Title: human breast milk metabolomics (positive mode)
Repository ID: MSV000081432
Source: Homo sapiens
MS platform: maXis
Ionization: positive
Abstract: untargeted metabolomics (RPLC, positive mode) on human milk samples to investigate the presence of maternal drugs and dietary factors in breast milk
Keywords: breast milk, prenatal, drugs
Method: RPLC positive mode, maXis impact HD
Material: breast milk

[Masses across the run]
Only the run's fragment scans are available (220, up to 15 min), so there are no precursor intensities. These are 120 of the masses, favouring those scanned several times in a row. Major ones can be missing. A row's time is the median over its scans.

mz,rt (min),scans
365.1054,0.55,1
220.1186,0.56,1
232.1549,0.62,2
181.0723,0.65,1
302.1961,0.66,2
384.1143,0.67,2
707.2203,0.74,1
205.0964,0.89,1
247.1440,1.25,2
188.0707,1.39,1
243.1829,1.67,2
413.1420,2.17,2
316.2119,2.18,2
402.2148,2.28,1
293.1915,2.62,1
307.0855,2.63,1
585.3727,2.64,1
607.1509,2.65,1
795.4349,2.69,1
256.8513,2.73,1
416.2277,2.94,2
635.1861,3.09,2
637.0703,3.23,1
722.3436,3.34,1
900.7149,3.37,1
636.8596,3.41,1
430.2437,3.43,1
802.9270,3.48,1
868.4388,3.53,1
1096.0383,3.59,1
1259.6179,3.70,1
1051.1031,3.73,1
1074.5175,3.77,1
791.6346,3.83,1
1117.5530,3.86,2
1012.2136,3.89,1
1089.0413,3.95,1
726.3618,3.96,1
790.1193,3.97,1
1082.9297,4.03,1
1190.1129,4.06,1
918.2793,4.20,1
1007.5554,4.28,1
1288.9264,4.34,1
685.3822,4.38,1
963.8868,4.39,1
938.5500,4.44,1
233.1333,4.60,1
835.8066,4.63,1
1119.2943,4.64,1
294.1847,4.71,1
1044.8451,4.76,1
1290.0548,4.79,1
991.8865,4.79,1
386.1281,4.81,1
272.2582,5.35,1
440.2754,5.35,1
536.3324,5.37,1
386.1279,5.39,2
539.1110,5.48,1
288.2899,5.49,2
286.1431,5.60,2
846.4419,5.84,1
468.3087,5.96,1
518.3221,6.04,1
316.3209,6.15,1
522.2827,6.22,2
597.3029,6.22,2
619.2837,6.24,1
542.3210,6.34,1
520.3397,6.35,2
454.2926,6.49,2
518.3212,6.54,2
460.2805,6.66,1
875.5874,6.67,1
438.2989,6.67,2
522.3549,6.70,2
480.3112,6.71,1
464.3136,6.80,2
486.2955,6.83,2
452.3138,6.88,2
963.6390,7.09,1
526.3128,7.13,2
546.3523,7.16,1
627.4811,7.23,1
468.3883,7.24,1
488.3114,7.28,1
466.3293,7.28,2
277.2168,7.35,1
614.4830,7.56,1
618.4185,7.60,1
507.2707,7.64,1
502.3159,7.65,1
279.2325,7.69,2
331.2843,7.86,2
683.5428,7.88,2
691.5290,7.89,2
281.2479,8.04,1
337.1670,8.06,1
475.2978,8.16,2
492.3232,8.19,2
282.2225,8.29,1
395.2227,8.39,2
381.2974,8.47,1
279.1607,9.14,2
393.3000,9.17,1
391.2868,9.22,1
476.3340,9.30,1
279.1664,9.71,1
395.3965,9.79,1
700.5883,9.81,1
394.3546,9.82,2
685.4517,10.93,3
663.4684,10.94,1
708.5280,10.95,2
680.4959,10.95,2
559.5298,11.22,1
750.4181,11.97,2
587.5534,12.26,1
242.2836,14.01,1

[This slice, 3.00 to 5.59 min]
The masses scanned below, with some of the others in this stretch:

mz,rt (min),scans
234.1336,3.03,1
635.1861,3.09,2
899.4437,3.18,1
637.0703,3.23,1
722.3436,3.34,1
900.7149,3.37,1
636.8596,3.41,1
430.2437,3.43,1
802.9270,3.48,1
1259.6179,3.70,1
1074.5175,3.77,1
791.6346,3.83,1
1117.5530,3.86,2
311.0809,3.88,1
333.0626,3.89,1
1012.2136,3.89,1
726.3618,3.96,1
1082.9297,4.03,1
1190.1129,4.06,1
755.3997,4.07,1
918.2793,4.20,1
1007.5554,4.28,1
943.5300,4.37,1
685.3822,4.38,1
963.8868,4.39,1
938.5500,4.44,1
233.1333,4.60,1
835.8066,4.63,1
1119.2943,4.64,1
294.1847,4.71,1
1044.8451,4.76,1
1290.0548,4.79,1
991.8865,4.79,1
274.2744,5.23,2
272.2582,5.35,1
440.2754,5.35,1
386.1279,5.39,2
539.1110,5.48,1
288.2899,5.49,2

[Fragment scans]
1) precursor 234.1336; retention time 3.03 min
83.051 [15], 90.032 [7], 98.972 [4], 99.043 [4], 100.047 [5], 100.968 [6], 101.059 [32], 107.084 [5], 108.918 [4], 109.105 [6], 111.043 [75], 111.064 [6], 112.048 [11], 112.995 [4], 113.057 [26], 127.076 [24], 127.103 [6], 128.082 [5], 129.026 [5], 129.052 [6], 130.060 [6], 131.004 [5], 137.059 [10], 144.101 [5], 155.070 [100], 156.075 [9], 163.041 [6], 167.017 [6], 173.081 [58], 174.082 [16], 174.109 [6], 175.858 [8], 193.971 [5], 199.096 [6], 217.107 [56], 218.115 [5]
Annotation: Ion formula C10H20NO5+; adduct and structure open.
Peak assignments:
217.107 = C10H17O5+ (NH3 lost)
199.096 = C10H15O4+ (H2O + NH3 lost)
173.081 = C8H13O4+ (C2H7NO lost)
155.070 = C8H11O3+
137.059 = C8H9O2+
127.076 = C7H11O2+
111.043 = C6H7O2+
101.059 = C5H9O2+
83.051 = C5H7O+

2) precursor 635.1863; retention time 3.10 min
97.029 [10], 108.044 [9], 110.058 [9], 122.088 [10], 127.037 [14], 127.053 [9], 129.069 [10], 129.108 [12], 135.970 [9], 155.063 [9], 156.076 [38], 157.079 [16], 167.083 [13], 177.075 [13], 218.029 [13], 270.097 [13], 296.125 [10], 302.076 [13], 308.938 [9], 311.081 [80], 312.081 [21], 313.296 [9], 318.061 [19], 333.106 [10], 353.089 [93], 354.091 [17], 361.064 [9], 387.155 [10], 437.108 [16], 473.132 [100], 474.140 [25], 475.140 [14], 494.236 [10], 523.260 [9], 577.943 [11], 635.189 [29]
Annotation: [M+H]+ of C24H34N4O14S; a weak lead is COc1cc(NS(=O)(=O)c2ccc(NC3OC(CO)C(OC4OC(CO)C(O)C(O)C4O)C(O)C3O)cc2)nc(OC)n1 or something close to it.
Peak assignments:
635.189 = C24H35N4O14S+ (precursor)
311.081 = C12H15N4O4S+
167.083 = C8H11N2O2+
156.076 = C6H10N3O2+
155.063 = C7H11N2S+
135.970 = C2H2NO4S+
129.069 = C10H9+
127.053 = C10H7+
108.044 = C6H6NO+
97.029 = C5H5O2+

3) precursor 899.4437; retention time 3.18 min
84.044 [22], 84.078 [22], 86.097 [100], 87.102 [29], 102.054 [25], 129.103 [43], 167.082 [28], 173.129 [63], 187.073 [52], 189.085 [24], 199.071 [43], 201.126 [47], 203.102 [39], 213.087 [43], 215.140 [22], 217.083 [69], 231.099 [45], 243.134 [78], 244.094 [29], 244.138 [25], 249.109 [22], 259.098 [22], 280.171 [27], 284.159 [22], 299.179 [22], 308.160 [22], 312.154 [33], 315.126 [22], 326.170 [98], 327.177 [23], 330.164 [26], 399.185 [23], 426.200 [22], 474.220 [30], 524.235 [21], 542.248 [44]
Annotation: Low-mass fragments fit 102.054 C4H8NO2+, 86.097 C5H12N+. Commonly read as 86.097 (leucine or isoleucine immonium), though other structures fit.

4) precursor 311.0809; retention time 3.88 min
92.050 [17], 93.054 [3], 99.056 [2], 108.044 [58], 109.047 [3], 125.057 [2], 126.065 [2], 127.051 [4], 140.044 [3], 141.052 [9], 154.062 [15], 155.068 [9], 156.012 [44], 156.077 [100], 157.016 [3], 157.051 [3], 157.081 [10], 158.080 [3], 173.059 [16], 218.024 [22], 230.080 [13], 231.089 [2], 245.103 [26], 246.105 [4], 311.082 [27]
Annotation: Ion formula C12H15N4O4S+; adduct and structure open. Likely class: Benzene and substituted derivatives.
Peak assignments:
311.082 = C12H15N4O4S+ (precursor)
245.103 = C12H13N4O2+ (H2O2S lost)
218.024 = C6H8N3O4S+ (C6H7N lost)
156.077 = C6H10N3O2+
156.012 = C6H6NO2S+
154.062 = C6H8N3O2+
108.044 = C6H6NO+
92.050 = C6H6N+

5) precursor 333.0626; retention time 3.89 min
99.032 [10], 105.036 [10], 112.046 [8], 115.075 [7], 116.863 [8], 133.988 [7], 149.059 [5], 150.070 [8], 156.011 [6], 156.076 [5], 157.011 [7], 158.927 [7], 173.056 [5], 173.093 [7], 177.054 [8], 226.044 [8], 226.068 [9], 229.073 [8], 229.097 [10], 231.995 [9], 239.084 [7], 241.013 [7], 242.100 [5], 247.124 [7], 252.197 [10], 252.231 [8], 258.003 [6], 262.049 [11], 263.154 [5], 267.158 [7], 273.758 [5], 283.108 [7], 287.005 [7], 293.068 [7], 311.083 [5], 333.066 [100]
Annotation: [M+Na]+ of C12H14N4O4S, probably Sulfadimethoxine, COc1cc(NS(=O)(=O)c2ccc(N)cc2)nc(OC)n1. Likely class: Benzene and substituted derivatives. Another ion of the same compound would help confirm this.
Peak assignments:
333.066 = C12H14N4NaO4S+ (precursor)
262.049 = C11H13NNaO3S+ (CHN3O lost)
229.097 = C11H14N2NaO2+
156.011 = C6H6NO2S+ from *S(=O)(=O)c1ccc(N)cc1
115.075 = C6H11O2+

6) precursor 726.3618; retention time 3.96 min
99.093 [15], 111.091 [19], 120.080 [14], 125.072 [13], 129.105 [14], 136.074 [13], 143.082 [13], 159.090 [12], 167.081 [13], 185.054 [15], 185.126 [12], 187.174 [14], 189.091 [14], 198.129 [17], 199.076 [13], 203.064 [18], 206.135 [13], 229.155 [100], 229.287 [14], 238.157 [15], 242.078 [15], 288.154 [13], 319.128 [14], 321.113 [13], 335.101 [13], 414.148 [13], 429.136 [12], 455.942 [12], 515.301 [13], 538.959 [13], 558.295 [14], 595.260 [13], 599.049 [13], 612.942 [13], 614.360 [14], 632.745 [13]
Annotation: Low-mass fragments fit 99.093 C5H11N2+.

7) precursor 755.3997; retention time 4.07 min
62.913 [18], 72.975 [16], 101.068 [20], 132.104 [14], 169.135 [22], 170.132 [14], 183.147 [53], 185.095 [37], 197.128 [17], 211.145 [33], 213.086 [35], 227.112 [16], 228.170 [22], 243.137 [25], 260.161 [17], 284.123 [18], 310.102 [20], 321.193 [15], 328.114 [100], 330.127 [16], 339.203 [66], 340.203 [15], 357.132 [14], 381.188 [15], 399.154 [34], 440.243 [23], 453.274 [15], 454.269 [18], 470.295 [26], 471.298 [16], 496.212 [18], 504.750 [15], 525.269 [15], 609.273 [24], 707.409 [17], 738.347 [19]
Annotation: Low-mass fragments fit 132.104 C6H14NO2+.

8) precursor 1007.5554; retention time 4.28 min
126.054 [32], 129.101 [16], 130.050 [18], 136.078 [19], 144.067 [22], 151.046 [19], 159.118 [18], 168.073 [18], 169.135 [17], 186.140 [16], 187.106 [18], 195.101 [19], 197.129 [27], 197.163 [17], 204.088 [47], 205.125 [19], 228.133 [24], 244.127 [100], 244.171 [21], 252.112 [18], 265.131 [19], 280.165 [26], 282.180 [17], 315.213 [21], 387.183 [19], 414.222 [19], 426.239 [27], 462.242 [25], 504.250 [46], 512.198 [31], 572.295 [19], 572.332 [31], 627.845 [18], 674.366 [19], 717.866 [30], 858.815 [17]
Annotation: Low-mass fragments fit 159.118 C12H15+.

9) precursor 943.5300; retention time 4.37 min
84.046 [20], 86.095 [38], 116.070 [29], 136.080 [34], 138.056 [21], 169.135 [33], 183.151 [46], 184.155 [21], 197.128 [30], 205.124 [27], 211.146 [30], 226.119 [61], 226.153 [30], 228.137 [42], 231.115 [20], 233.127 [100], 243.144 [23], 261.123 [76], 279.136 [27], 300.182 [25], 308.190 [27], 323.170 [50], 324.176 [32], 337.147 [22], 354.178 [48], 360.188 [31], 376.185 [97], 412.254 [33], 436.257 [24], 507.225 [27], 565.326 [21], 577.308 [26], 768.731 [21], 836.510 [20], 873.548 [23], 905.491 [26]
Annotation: Low-mass fragments fit 116.070 C5H10NO2+, 86.095 C5H12N+, 84.046 C4H6NO+. Commonly read as 86.095 (leucine or isoleucine immonium), 84.046 (glutamate or glutamine fragment), though other structures fit.

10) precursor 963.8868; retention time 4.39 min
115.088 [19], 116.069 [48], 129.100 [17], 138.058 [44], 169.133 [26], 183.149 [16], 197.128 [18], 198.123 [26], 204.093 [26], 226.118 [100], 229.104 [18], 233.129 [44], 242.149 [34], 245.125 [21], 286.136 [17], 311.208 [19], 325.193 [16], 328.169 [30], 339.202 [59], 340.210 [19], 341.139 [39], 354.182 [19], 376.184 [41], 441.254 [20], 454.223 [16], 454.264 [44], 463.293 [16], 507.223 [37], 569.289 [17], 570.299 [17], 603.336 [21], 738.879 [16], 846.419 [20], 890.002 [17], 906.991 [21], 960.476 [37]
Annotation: Low-mass fragments fit 116.069 C5H10NO2+, 115.088 C5H11N2O+.

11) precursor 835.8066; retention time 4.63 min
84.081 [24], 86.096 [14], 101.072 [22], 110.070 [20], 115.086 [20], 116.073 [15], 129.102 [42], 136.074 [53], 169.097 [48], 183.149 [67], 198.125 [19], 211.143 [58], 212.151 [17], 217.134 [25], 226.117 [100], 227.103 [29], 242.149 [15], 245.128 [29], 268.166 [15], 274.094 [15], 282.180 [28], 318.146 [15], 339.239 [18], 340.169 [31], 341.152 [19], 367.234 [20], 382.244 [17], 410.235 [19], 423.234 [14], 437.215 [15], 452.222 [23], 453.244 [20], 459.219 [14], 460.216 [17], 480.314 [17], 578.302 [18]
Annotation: Low-mass fragments fit 115.086 C5H11N2O+, 101.072 C4H9N2O+, 86.096 C5H12N+, 84.081 C5H10N+. Commonly read as 84.081 (lysine or pipecolate immonium), though other structures fit.

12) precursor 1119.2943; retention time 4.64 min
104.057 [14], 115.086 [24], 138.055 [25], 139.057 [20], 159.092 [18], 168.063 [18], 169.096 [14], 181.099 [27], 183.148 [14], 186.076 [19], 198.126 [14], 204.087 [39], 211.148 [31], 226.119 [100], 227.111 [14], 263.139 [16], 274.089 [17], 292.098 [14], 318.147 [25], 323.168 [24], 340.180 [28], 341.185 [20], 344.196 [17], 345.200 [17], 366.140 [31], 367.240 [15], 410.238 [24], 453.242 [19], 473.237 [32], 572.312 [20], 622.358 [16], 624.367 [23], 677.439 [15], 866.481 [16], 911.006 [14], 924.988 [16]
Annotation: Low-mass fragments fit 115.086 C5H11N2O+.

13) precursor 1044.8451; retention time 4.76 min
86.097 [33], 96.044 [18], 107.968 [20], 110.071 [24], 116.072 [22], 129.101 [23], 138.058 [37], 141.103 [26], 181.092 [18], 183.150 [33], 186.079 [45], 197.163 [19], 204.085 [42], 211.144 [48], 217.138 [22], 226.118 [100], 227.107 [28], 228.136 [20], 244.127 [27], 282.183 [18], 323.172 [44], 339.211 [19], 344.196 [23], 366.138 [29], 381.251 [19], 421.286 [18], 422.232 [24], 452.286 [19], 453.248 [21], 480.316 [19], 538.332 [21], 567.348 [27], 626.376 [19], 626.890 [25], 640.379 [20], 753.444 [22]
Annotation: Low-mass fragments fit 116.072 C5H10NO2+, 86.097 C5H12N+. Commonly read as 86.097 (leucine or isoleucine immonium), though other structures fit.

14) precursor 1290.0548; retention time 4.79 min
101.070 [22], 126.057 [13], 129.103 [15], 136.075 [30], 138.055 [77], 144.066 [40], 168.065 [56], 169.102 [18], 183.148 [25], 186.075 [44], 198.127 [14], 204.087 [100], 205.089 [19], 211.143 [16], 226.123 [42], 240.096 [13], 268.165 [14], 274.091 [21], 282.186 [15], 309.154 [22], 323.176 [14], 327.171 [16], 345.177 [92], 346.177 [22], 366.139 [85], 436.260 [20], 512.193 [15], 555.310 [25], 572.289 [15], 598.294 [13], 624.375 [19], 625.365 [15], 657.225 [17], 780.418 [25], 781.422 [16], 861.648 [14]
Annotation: Low-mass fragments fit 126.057 C6H8NO2+, 101.070 C4H9N2O+.

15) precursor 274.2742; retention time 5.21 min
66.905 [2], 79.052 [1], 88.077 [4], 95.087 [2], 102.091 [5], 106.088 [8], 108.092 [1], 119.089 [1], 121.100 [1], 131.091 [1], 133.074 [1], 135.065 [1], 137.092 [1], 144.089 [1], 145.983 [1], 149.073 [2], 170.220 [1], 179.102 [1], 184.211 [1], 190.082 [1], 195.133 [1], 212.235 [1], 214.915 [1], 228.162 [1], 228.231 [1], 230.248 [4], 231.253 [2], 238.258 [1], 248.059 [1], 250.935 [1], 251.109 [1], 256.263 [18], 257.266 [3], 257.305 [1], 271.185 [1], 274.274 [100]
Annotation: Ion formula C16H36NO2+; adduct and structure open.
Candidates, with the chance of each:
Palmitic acid, CCCCCCCCCCCCCCCC(=O)O as [M+NH4]+ 0.28
Lauryldiethanolamine, CCCCCCCCCCCCN(CCO)CCO as [M+H]+ 0.19
other 0.53
Peak assignments:
274.274 = C16H36NO2+ (precursor)
256.263 = C16H34NO+ (H2O lost)
230.248 = C14H32NO+ (C2H4O lost)
228.231 = C14H30NO+ (C2H6O lost)
106.088 = C4H12NO2+
102.091 = C5H12NO+
88.077 = C4H10NO+

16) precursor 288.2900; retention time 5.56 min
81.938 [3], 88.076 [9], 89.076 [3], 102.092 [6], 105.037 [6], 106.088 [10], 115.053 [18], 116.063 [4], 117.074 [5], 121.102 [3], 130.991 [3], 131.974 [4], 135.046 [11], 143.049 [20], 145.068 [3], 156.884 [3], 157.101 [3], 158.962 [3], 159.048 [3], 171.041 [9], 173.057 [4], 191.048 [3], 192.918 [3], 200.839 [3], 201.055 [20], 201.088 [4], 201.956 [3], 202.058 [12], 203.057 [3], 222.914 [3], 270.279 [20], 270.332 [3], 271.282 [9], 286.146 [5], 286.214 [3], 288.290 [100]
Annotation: Ion formula probably C17H38NO2+.

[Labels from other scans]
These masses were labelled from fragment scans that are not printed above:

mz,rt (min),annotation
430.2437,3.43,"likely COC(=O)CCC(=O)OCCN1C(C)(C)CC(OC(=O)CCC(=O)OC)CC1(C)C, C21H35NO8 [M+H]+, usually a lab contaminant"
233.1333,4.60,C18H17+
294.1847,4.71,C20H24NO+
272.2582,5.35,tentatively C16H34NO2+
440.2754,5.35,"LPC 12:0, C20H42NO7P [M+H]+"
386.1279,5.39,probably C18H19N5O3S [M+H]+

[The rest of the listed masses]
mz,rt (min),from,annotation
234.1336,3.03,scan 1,C10H20NO5+
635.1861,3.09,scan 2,"tentatively COc1cc(NS(=O)(=O)c2ccc(NC3OC(CO)C(OC4OC(CO)C(O)C(O)C4O)C(O)C3O)cc2)nc(OC)n1 or an isomer, C24H34N4O14S [M+H]+"
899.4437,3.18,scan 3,unknown
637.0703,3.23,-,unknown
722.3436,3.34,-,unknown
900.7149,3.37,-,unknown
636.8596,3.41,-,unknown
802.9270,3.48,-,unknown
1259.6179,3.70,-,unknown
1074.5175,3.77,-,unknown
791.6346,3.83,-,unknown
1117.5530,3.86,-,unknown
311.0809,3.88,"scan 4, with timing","probably [M+H]+ of the molecule that gives 333.0626 (likely Sulfadimethoxine), often an added standard"
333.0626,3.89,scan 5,"likely Sulfadimethoxine, C12H14N4O4S [M+Na]+, often an added standard"
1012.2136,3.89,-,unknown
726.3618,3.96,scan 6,unknown
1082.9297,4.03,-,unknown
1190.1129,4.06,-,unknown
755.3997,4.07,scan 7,unknown
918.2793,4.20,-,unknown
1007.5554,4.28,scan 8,unknown
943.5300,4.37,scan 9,unknown
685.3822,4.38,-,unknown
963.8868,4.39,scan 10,unknown
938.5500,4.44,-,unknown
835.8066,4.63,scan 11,unknown
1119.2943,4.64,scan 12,unknown
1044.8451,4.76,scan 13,unknown
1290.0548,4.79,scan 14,unknown
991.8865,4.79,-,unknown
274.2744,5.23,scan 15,C16H36NO2+
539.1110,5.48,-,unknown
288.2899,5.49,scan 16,tentatively C17H38NO2+

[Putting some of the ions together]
- At 3.89 min, 2 masses probably come from one molecule, likely Sulfadimethoxine (C12H14N4O4S), often an added standard: 333.0626 [M+Na]+ and 311.0809 [M+H]+.